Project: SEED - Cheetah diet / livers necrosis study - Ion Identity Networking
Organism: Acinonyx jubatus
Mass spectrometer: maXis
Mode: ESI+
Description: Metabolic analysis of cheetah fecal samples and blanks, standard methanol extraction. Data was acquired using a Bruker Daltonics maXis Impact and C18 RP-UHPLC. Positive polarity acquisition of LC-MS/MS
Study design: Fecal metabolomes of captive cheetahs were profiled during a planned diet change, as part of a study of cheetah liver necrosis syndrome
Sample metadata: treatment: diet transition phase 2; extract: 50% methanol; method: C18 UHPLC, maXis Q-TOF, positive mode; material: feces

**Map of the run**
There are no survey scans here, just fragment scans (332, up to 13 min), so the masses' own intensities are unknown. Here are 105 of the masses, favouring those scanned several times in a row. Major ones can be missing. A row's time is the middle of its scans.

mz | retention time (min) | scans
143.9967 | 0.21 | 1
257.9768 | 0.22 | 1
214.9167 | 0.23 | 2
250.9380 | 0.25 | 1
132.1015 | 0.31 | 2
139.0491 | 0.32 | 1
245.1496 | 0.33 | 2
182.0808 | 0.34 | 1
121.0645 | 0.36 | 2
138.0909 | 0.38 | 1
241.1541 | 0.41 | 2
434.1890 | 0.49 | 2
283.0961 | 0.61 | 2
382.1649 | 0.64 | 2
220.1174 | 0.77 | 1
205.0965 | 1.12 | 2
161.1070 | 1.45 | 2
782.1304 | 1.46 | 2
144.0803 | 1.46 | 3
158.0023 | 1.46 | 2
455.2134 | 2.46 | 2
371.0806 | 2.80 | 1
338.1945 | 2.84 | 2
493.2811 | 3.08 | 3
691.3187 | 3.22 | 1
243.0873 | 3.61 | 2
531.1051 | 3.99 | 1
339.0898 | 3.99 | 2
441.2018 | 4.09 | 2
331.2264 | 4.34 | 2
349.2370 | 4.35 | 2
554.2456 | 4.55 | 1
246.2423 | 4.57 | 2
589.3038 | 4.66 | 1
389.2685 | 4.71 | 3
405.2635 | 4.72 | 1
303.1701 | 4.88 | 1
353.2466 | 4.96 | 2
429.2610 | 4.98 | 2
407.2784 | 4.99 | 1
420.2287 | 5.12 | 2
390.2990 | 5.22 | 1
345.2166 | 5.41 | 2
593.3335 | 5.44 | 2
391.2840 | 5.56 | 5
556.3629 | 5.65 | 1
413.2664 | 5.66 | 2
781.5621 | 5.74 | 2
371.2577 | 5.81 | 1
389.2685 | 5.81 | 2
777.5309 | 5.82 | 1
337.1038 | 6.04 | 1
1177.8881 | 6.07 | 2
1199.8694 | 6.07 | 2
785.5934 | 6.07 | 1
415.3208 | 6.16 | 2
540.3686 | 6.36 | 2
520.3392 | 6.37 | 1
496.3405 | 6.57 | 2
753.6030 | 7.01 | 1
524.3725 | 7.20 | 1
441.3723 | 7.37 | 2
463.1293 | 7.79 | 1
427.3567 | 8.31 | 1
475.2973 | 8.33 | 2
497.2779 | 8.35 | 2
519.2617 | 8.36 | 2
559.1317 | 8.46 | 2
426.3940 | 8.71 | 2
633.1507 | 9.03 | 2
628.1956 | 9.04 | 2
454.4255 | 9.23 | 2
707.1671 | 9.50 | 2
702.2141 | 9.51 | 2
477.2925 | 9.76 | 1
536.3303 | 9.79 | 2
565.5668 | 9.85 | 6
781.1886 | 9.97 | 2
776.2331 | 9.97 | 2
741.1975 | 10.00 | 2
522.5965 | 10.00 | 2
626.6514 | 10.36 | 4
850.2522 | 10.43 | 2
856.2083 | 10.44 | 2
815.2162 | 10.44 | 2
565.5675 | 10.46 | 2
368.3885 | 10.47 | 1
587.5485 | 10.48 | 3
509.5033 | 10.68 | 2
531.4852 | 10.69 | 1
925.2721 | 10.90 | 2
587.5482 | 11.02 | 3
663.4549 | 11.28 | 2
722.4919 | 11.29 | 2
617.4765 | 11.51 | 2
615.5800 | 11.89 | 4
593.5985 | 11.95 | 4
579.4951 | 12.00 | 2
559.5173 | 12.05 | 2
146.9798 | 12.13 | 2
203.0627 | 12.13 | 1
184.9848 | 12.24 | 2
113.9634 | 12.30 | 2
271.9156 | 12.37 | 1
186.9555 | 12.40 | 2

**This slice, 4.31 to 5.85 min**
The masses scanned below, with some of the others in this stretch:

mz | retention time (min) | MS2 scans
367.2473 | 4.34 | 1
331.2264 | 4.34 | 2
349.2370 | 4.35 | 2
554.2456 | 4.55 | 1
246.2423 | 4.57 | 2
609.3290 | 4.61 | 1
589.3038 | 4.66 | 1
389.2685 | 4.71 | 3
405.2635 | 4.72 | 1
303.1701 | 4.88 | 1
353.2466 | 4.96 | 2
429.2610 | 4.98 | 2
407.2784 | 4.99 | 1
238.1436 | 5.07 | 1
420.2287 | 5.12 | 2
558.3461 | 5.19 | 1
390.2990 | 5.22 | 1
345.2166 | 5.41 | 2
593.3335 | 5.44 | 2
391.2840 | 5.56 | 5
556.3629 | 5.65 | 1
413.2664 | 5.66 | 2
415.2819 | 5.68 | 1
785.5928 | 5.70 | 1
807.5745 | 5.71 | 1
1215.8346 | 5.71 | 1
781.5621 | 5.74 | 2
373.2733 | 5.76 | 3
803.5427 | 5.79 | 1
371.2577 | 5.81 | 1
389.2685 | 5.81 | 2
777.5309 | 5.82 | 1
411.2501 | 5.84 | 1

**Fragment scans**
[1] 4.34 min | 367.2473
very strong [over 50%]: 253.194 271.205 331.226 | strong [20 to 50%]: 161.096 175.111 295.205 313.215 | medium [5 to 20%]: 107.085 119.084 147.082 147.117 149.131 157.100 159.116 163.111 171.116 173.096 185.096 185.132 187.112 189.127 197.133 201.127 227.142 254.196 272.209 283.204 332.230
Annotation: [M+H]+ of C21H34O5; best candidate, uncertain: Cortolone, CC12CCC(O)CC1CCC1C2C(=O)CC2(C)C1CCC2(O)C(O)CO. Likely class: Steroids and steroid derivatives.
Peaks:
- 107.085: C8H11+
- 119.084: C9H11+
- 147.117: C11H15+
- 149.131: C11H17+
- 157.100: C12H13+
- 159.116: C12H15+
- 161.096: C11H13O+
- 163.111: C11H15O+
- 171.116: C13H15+
- 173.096: C12H13O+
- 175.111: C12H15O+
- 185.096: C13H13O+
- 185.132: C14H17+
- 187.112: C13H15O+
- 189.127: C13H17O+
- 197.133: C15H17+
- 201.127: C14H17O+
- 253.194: C19H25+
- 271.205: C19H27O+
- 283.204: C20H27O+
- 295.205: C21H27O+
- 313.215: C21H29O2+ (loss of 3 H2O)
- 331.226: C21H31O3+ (loss of 2 H2O)
Ranked candidates for C21H34O5 [M+H]+:
- Cortolone, CC12CCC(O)CC1CCC1C2C(=O)CC2(C)C1CCC2(O)C(O)CO (0.56)
- something else (0.44)

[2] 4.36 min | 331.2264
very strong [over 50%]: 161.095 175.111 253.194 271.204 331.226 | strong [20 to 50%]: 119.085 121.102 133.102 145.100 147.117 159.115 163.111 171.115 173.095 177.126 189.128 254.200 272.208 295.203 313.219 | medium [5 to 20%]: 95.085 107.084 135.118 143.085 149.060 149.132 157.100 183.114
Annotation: Elutes with scan 1, and together they fit one molecule, C21H34O5, as [M+H]+ there and [M+H-2H2O]+ here. The ion is then C21H31O3+.
Peaks:
- 95.085: C7H11+
- 119.085: C9H11+
- 121.102: C9H13+
- 143.085: C11H11+
- 145.100: C11H13+
- 147.117: C11H15+
- 157.100: C12H13+
- 161.095: C11H13O+
- 163.111: C11H15O+
- 173.095: C12H13O+
- 175.111: C12H15O+
- 177.126: C12H17O+
- 189.128: C13H17O+
- 253.194: C19H25+ (loss of C2H6O3)
- 271.204: C19H27O+ (loss of C2H4O2)
- 331.226: C21H31O3+ (precursor)

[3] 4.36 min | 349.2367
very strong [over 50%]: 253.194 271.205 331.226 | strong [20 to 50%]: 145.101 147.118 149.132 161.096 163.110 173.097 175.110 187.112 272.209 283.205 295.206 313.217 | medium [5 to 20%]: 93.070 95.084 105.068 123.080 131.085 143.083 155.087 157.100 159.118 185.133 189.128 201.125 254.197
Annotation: Elutes with scan 1, and the two masses fit one molecule, C21H34O5, as [M+H]+ there and [M+H-H2O]+ here. That would make the ion C21H33O4+.
Peaks:
- 93.070: C7H9+
- 95.084: C7H11+
- 123.080: C8H11O+
- 131.085: C10H11+
- 145.101: C11H13+
- 149.132: C11H17+
- 157.100: C12H13+
- 161.096: C11H13O+
- 163.110: C11H15O+
- 173.097: C12H13O+
- 175.110: C12H15O+
- 185.133: C14H17+
- 187.112: C13H15O+
- 189.128: C13H17O+
- 253.194: C19H25+
- 271.205: C19H27O+ (loss of C2H6O3)
- 283.205: C20H27O+
- 295.206: C21H27O+ (loss of 3 H2O)
- 313.217: C21H29O2+ (loss of 2 H2O)
- 331.226: C21H31O3+ (loss of H2O)

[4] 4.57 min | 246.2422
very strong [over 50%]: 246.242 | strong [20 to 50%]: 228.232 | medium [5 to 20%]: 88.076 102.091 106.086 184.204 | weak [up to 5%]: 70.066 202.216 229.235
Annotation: The ion is C14H32NO2+. Likely class: Fatty Acyls.
Peaks:
- 202.216: C12H28NO+ (loss of C2H4O)
- 228.232: C14H30NO+ (loss of H2O)
- 246.242: C14H32NO2+ (precursor)

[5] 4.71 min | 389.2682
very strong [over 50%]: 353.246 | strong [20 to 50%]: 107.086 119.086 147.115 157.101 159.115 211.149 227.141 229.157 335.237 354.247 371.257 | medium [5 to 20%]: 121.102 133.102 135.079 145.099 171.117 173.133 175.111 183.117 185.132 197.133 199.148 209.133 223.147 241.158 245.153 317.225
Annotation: The ion is C24H37O4+.
Peaks:
- 107.086: C8H11+
- 119.086: C9H11+
- 121.102: C9H13+
- 135.079: C9H11O+
- 157.101: C12H13+
- 159.115: C12H15+
- 171.117: C13H15+
- 173.133: C13H17+
- 175.111: C12H15O+
- 183.117: C14H15+
- 185.132: C14H17+
- 197.133: C15H17+
- 199.148: C15H19+
- 209.133: C16H17+
- 211.149: C16H19+
- 227.141: C16H19O+
- 229.157: C16H21O+
- 241.158: C17H21O+
- 245.153: C16H21O2+
- 317.225: C24H29+
- 335.237: C24H31O+ (loss of 3 H2O)
- 353.246: C24H33O2+ (loss of 2 H2O)
- 371.257: C24H35O3+ (loss of H2O)
Ranked candidates:
- 3-Dehydrocholic acid, CC(CCC(=O)O)C1CCC2C3C(O)CC4CC(=O)CCC4(C)C3CC(O)C12C as [M+H-H2O]+ (0.26)
- CC(CCC(=O)O)C1CCC2C3CCC4CC(O)CC(=O)C4(C)C3CC(O)C12C as [M+H-H2O]+ (0.06)
- 3,12-Diketocholanic acid, CC(CCC(=O)O)C1CCC2C3CCC4CC(=O)CCC4(C)C3CC(=O)C12C as [M+H]+ (0.05)
- 2b-Hydroxycholate, CC(CCC(=O)O)C1CCC2C3C(O)CC4CC(O)C(O)CC4(C)C3CC(O)C12C as [M+H-2H2O]+ (0.04)
- something else (0.59)

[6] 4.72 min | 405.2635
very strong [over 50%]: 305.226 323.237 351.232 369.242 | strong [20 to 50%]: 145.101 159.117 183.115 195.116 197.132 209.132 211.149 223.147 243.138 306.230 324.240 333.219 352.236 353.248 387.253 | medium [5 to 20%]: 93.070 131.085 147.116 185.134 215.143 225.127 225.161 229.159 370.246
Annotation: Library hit: 3a-7,12-diketo-cholanic-acid; C24H36O5; [M+H]+; CC(CCC(=O)O)C1CCC2C3C(=O)CC4CC(O)CCC4(C)C3CC(=O)C12C.
Peaks:
- 145.101: C11H13+
- 147.116: C11H15+
- 159.117: C12H15+
- 195.116: C15H15+
- 197.132: C15H17+
- 209.132: C16H17+
- 211.149: C16H19+
- 215.143: C15H19O+
- 229.159: C16H21O+
- 243.138: C16H19O2+
- 305.226: C23H29+
- 323.237: C23H31O+
- 333.219: C24H29O+
- 351.232: C24H31O2+ (loss of 3 H2O)
- 369.242: C24H33O3+ (loss of 2 H2O)
- 387.253: C24H35O4+ (loss of H2O)

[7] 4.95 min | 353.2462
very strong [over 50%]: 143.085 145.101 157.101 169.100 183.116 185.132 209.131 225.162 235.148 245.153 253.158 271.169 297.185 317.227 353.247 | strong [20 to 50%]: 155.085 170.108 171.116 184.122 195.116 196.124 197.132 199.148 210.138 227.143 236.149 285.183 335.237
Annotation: The ion is C24H33O2+. Possibly formed in the source.
Peaks:
- 143.085: C11H11+
- 145.101: C11H13+
- 155.085: C12H11+
- 157.101: C12H13+
- 169.100: C13H13+
- 170.108: C13H14+•
- 171.116: C13H15+
- 183.116: C14H15+
- 185.132: C14H17+
- 195.116: C15H15+
- 196.124: C15H16+•
- 197.132: C15H17+
- 199.148: C15H19+
- 209.131: C16H17+
- 210.138: C16H18+•
- 225.162: C17H21+
- 227.143: C16H19O+
- 235.148: C18H19+
- 245.153: C16H21O2+
- 253.158: C18H21O+
- 271.169: C18H23O2+ (loss of C6H10)
- 285.183: C19H25O2+ (loss of C5H8)
- 297.185: C20H25O2+ (loss of C4H8)
- 317.227: C24H29+ (loss of 2 H2O)
- 335.237: C24H31O+ (loss of H2O)
- 353.247: C24H33O2+ (precursor)

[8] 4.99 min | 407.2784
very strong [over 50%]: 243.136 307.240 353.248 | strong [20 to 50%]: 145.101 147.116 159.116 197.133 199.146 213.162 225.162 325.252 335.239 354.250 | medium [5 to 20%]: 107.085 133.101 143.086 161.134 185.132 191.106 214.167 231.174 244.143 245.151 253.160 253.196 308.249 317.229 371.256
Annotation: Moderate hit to 3-alpha-7-beta-12-keto, CC(CCC(=O)O)C1CCC2C3C(O)CC4CC(O)CCC4(C)C3CC(=O)C12C; C24H38O5 as [M+H]+. The formula is firmer than the structure.
Peaks:
- 107.085: C8H11+
- 133.101: C10H13+
- 143.086: C11H11+
- 145.101: C11H13+
- 147.116: C11H15+
- 159.116: C12H15+
- 185.132: C14H17+
- 191.106: C12H15O2+
- 197.133: C15H17+
- 213.162: C16H21+
- 231.174: C16H23O+
- 325.252: C23H33O+
- 353.248: C24H33O2+ (loss of 3 H2O)

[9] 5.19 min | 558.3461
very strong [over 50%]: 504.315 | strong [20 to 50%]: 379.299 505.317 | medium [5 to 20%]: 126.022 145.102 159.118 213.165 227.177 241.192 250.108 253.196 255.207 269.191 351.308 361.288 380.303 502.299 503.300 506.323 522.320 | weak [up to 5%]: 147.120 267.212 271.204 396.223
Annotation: C29H52NO7S+; most likely C29H51NO7S as [M+H]+. No structure assigned.
Peaks:
- 126.022: C2H8NO3S+
- 145.102: C11H13+
- 147.120: C8H19S+
- 227.177: C17H23+
- 250.108: C13H16NO4+
- 253.196: C19H25+
- 269.191: C19H25O+
- 271.204: C19H27O+
- 351.308: C23H43S+
- 361.288: C27H37+
- 379.299: C27H39O+
- 503.300: C26H47O7S+ (loss of C3H5N)
- 504.315: C29H46NO4S+ (loss of 3 H2O)
- 522.320: C29H48NO5S+ (loss of 2 H2O)
Ranked candidates for C29H51NO7S [M+H]+:
- CC(CCCC(C)C1CCC2C3C(O)CC4CC(O)CCC4(C)C3CC(O)C12C)C(=O)NCCS(=O)(=O)O (0.44)
- something else (0.56)

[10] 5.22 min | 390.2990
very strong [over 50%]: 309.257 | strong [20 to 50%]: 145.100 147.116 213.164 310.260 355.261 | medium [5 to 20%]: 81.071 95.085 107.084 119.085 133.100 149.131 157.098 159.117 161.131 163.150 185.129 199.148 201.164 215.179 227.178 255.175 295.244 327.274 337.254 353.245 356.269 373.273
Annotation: The ion is C24H40NO3+. Likely class: Steroids and steroid derivatives.
Peaks:
- 95.085: C7H11+
- 107.084: C8H11+
- 119.085: C9H11+
- 133.100: C10H13+
- 145.100: C11H13+
- 147.116: C11H15+
- 159.117: C12H15+
- 161.131: C12H17+
- 199.148: C15H19+
- 201.164: C15H21+
- 213.164: C16H21+
- 215.179: C16H23+
- 227.178: C17H23+
- 309.257: C23H33+
- 337.254: C24H33O+ (loss of 2 H2O + NH3)
- 355.261: C24H35O2+ (loss of H2O + NH3)
- 356.269: C24H36O2+•
- 373.273: C24H37O3+ (loss of NH3)
Ranked candidates:
- CC(CCC(=O)O)C1CCC2C3=CCC4CCCCC4(C)C3CC(=O)C21C as [M+NH4]+ (in silico) (0.07)
- CC(CCC(=O)O)C1CCC2C3CCC4CC(N)CCC4(C)C3CC(=O)C12C as [M+H]+ (in silico) (0.03)
- something else (0.90)

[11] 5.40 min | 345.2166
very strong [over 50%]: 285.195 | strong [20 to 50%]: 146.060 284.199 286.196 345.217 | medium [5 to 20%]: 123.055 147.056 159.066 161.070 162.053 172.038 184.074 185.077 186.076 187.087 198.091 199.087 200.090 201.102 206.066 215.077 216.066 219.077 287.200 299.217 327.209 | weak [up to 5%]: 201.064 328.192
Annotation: C20H29N2O3+; most likely C20H28N2O3 as [M+H]+. No structure assigned.
Peaks:
- 123.055: C6H7N2O+
- 146.060: C9H8NO+
- 147.056: C8H7N2O+
- 161.070: C9H9N2O+
- 162.053: C9H8NO2+
- 172.038: C10H6NO2+
- 187.087: C11H11N2O+
- 198.091: C13H12NO+
- 199.087: C12H11N2O+
- 201.064: C11H9N2O2+
- 201.102: C12H13N2O+
- 216.066: C12H10NO3+
- 284.199: C19H26NO+ (loss of CH3NO2)
- 285.195: C18H25N2O+ (loss of C2H4O2)
- 345.217: C20H29N2O3+ (precursor)

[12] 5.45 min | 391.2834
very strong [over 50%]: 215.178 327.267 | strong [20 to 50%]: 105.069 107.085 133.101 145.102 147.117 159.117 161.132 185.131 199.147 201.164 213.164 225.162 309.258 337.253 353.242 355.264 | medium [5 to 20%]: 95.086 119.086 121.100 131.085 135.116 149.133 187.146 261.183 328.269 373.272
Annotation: Putatively 12-Ketolithocholic acid (C24H38O4, [M+H]+): CC(CCC(=O)O)C1CCC2C3CCC4CC(O)CCC4(C)C3CC(=O)C12C No standard was run, so an isomer is possible.
Peaks:
- 95.086: C7H11+
- 105.069: C8H9+
- 107.085: C8H11+
- 119.086: C9H11+
- 121.100: C9H13+
- 131.085: C10H11+
- 133.101: C10H13+
- 135.116: C10H15+
- 145.102: C11H13+
- 147.117: C11H15+
- 149.133: C11H17+
- 159.117: C12H15+
- 161.132: C12H17+
- 185.131: C14H17+
- 199.147: C15H19+
- 201.164: C15H21+
- 213.164: C16H21+
- 215.178: C16H23+
- 261.183: C17H25O2+
- 309.258: C23H33+
- 327.267: C23H35O+ (loss of CH2O2 + H2O)
- 337.253: C24H33O+ (loss of 3 H2O)
- 355.264: C24H35O2+ (loss of 2 H2O)
- 373.272: C24H37O3+ (loss of H2O)

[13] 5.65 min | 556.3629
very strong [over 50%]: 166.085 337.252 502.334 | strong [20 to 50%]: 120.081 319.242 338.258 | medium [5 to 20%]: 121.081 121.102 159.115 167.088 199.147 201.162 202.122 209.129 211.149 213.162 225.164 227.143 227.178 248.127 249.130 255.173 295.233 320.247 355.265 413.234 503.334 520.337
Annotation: C33H49NO6, seen as [M+H]+. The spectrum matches Phe-CA, CC(CCC(=O)NC(Cc1ccccc1)C(=O)O)C1CCC2C3C(O)CC4CC(O)CCC4(C)C3CC(O)C12C (MSI level 2).
Peaks:
- 120.081: C8H10N+ phenylalanine immonium
- 159.115: C12H15+
- 166.085: C9H12NO2+ (*NC(Cc1ccccc1)C(=O)O)
- 199.147: C15H19+
- 202.122: C13H16NO+
- 213.162: C16H21+
- 225.164: C17H21+
- 227.143: C16H19O+
- 227.178: C17H23+
- 248.127: C14H18NO3+ (*C(C)CCC(=O)NC(Cc1ccccc1)C(=O)O)
- 255.173: C18H23O+
- 319.242: C24H31+
- 337.252: C24H33O+
- 502.334: C33H44NO3+ (loss of 3 H2O)
- 503.334: C30H47O6+ (loss of C3H3N)

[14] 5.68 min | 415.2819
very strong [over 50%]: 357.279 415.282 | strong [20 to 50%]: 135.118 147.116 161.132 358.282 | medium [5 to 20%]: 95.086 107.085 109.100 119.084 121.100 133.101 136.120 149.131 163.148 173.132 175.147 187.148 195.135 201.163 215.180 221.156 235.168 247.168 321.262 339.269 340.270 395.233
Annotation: ChenoDeoxyCholic acid, CC(CCC(=O)O)C1CCC2C3C(O)CC4CC(O)CCC4(C)C3CCC12C or a close isomer (C24H40O4, [M+Na]+).
Peaks:
- 95.086: C7H11+
- 107.085: C8H11+
- 109.100: C8H13+
- 121.100: C9H13+
- 133.101: C10H13+
- 135.118: C10H15+
- 147.116: C11H15+
- 161.132: C12H17+
- 163.148: C12H19+
- 173.132: C13H17+
- 175.147: C13H19+
- 187.148: C14H19+
- 195.135: C10H20NaO2+
- 201.163: C15H21+
- 215.180: C16H23+
- 235.168: C15H23O2+
- 247.168: C16H23O2+
- 339.269: C24H35O+
- 357.279: C24H37O2+
- 415.282: C24H40NaO4+ (precursor)

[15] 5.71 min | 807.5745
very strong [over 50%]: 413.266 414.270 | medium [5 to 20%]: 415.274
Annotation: The ion is C48H80NaO8+.
Ranked candidates for C24H40O4 [2M+Na]+:
- ChenoDeoxyCholic acid, CC(CCC(=O)O)C1CCC2C3C(O)CC4CC(O)CCC4(C)C3CCC12C (0.12)
- Hyodeoxycholic acid, CC(CCC(=O)O)C1CCC2C3CC(O)C4CC(O)CCC4(C)C3CCC12C (0.09)
- CC(CCC(=O)O)C1CCC2C3CCC4CC(O)CCC4(C)C3C(O)CC12C (0.07)
- Isodeoxycholic acid, CC(CCC(=O)O)C1CCC2C3C(O)CC4CCCCC4(C)C3CC(O)C12C (0.03)
- something else (0.69)

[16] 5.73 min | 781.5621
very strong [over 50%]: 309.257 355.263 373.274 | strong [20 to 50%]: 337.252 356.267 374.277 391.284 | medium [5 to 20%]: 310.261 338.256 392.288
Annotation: The ion is C48H77O8+.
Peaks:
- 309.257: C23H33+
- 337.252: C24H33O+
- 355.263: C24H35O2+
- 373.274: C24H37O3+
- 391.284: C24H39O4+

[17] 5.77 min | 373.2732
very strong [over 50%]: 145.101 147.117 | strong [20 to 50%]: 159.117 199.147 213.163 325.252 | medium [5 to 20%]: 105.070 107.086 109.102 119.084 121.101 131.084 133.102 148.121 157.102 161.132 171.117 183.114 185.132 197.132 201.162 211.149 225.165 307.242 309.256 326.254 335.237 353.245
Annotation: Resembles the [M+H-H2O]+ spectrum of 3-alpha-7-beta-12-keto (CC(CCC(=O)O)C1CCC2C3C(O)CC4CC(O)CCC4(C)C3CC(=O)C12C, m/z 389.2686); the precursor differs by -O. That gives C24H37O3+. The link is tentative.
Peaks:
- 105.070: C8H9+
- 107.086: C8H11+
- 119.084: C9H11+
- 121.101: C9H13+
- 131.084: C10H11+
- 145.101: C11H13+
- 147.117: C11H15+
- 159.117: C12H15+
- 161.132: C12H17+
- 171.117: C13H15+
- 185.132: C14H17+
- 197.132: C15H17+
- 199.147: C15H19+
- 201.162: C15H21+
- 211.149: C16H19+
- 213.163: C16H21+
- 225.165: C17H21+
- 307.242: C23H31+
- 309.256: C23H33+ (loss of CH2O2 + H2O)
- 325.252: C23H33O+ (loss of CH4O2)

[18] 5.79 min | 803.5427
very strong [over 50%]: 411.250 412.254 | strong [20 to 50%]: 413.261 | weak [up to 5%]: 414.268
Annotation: [2M+Na]+ of C24H38O4; a weak lead is 3a,7k-chenodeoxy-cholic-acid, CC(CCC(=O)O)C1CCC2C3C(=O)CC4CC(O)CCC4(C)C3CCC12C or something close to it. Another ion of the same compound would help confirm this.

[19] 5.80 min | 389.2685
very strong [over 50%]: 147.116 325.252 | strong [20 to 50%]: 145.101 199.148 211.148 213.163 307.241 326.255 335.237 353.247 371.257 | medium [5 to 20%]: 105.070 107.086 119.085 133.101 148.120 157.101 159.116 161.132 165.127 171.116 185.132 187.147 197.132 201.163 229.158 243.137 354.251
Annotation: The ion is C24H37O4+. Likely class: Steroids and steroid derivatives.
Peaks:
- 105.070: C8H9+
- 107.086: C8H11+
- 119.085: C9H11+
- 133.101: C10H13+
- 145.101: C11H13+
- 147.116: C11H15+
- 157.101: C12H13+
- 159.116: C12H15+
- 161.132: C12H17+
- 165.127: C11H17O+
- 171.116: C13H15+
- 185.132: C14H17+
- 187.147: C14H19+
- 197.132: C15H17+
- 199.148: C15H19+
- 201.163: C15H21+
- 211.148: C16H19+
- 213.163: C16H21+
- 229.158: C16H21O+
- 243.137: C16H19O2+
- 307.241: C23H31+
- 325.252: C23H33O+ (loss of CH2O2 + H2O)
- 335.237: C24H31O+ (loss of 3 H2O)
- 353.247: C24H33O2+ (loss of 2 H2O)
- 371.257: C24H35O3+ (loss of H2O)

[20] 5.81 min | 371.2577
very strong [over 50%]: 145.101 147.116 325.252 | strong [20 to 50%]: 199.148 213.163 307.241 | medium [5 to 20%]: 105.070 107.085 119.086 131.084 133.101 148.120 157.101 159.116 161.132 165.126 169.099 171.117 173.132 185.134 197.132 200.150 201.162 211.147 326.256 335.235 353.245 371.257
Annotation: The ion is C24H35O3+.
Peaks:
- 105.070: C8H9+
- 107.085: C8H11+
- 119.086: C9H11+
- 133.101: C10H13+
- 145.101: C11H13+
- 147.116: C11H15+
- 157.101: C12H13+
- 159.116: C12H15+
- 161.132: C12H17+
- 165.126: C11H17O+
- 171.117: C13H15+
- 173.132: C13H17+
- 197.132: C15H17+
- 199.148: C15H19+
- 201.162: C15H21+
- 211.147: C16H19+
- 213.163: C16H21+
- 307.241: C23H31+ (loss of CH2O2 + H2O)
- 325.252: C23H33O+ (loss of CH2O2)
- 335.235: C24H31O+ (loss of 2 H2O)
- 353.245: C24H33O2+ (loss of H2O)
- 371.257: C24H35O3+ (precursor)

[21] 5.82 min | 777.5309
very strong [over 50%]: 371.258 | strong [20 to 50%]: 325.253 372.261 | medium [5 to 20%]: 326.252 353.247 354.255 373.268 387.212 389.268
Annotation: The ion is C48H73O8+.
Peaks:
- 325.253: C23H33O+
- 353.247: C24H33O2+
- 371.258: C24H35O3+
- 387.212: C30H27+
- 389.268: C24H37O4+

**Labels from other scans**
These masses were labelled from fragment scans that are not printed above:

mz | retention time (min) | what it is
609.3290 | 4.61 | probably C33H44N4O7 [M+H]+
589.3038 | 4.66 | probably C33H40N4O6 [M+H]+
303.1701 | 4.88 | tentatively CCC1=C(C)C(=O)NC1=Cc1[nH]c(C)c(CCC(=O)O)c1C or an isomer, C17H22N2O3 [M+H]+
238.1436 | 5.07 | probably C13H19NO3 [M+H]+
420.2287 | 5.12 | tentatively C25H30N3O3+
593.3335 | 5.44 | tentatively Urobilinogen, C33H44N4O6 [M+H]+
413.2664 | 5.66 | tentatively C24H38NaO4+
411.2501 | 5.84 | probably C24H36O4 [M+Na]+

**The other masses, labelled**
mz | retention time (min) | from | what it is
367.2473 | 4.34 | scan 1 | tentatively Cortolone, C21H34O5 [M+H]+
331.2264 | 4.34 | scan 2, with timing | probably [M+H-2H2O]+ of the molecule that gives 367.2473 (tentatively Cortolone)
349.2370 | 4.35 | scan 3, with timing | probably [M+H-H2O]+ of the molecule that gives 367.2473 (tentatively Cortolone)
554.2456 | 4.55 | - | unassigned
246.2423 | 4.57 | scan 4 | C14H32NO2+
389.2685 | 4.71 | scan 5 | C24H37O4+
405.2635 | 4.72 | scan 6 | putatively 3a-7,12-diketo-cholanic-acid, C24H36O5 [M+H]+
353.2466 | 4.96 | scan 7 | C24H33O2+
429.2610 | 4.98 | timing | probably [M+Na]+ of the molecule that gives 407.2784 (tentatively 3-alpha-7-beta-12-keto or an isomer)
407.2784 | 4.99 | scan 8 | tentatively 3-alpha-7-beta-12-keto or an isomer, C24H38O5 [M+H]+
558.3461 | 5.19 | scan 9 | probably C29H51NO7S [M+H]+
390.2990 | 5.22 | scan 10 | C24H40NO3+
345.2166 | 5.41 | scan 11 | probably C20H28N2O3 [M+H]+
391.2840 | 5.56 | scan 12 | putatively 12-Ketolithocholic acid, C24H38O4 [M+H]+
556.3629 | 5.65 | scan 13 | putatively Phe-CA, C33H49NO6 [M+H]+
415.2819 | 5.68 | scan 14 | ChenoDeoxyCholic acid or an isomer, C24H40O4 [M+Na]+
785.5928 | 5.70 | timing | probably [2M+H]+ of the molecule that gives 415.2819 (ChenoDeoxyCholic acid or an isomer)
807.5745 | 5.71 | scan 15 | C48H80NaO8+
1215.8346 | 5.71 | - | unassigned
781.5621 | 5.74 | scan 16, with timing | probably [2M+H]+ of the molecule that gives 803.5427 (tentatively 3a,7k-chenodeoxy-cholic-acid or an isomer)
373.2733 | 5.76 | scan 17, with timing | probably [M+H-H2O]+ of the molecule that gives 803.5427 (tentatively 3a,7k-chenodeoxy-cholic-acid or an isomer)
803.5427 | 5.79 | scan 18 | tentatively 3a,7k-chenodeoxy-cholic-acid or an isomer, C24H38O4 [2M+Na]+
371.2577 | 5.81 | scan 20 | C24H35O3+
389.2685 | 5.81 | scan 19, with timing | probably [M+H]+ of the molecule that gives 411.2501 (C24H36O4)
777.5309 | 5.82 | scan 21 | C48H73O8+

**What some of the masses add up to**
- At 4.34 min, 3 masses probably come from one molecule, tentatively Cortolone (C21H34O5): 367.2473 [M+H]+, 349.2370 [M+H-H2O]+ and 331.2264 [M+H-2H2O]+.
- At 4.99 min, 2 masses probably come from one molecule, tentatively 3-alpha-7-beta-12-keto or an isomer (C24H38O5): 407.2784 [M+H]+ and 429.2610 [M+Na]+.
- At 5.68 min, 2 masses probably come from one molecule, ChenoDeoxyCholic acid or an isomer (C24H40O4): 415.2819 [M+Na]+ and 785.5928 [2M+H]+.
- At 5.79 min, 3 masses probably come from one molecule, tentatively 3a,7k-chenodeoxy-cholic-acid or an isomer (C24H38O4): 803.5427 [2M+Na]+, 373.2733 [M+H-H2O]+ and 781.5621 [2M+H]+.
- At 5.84 min, 2 masses probably come from one molecule, C24H36O4: 411.2501 [M+Na]+ and 389.2685 [M+H]+.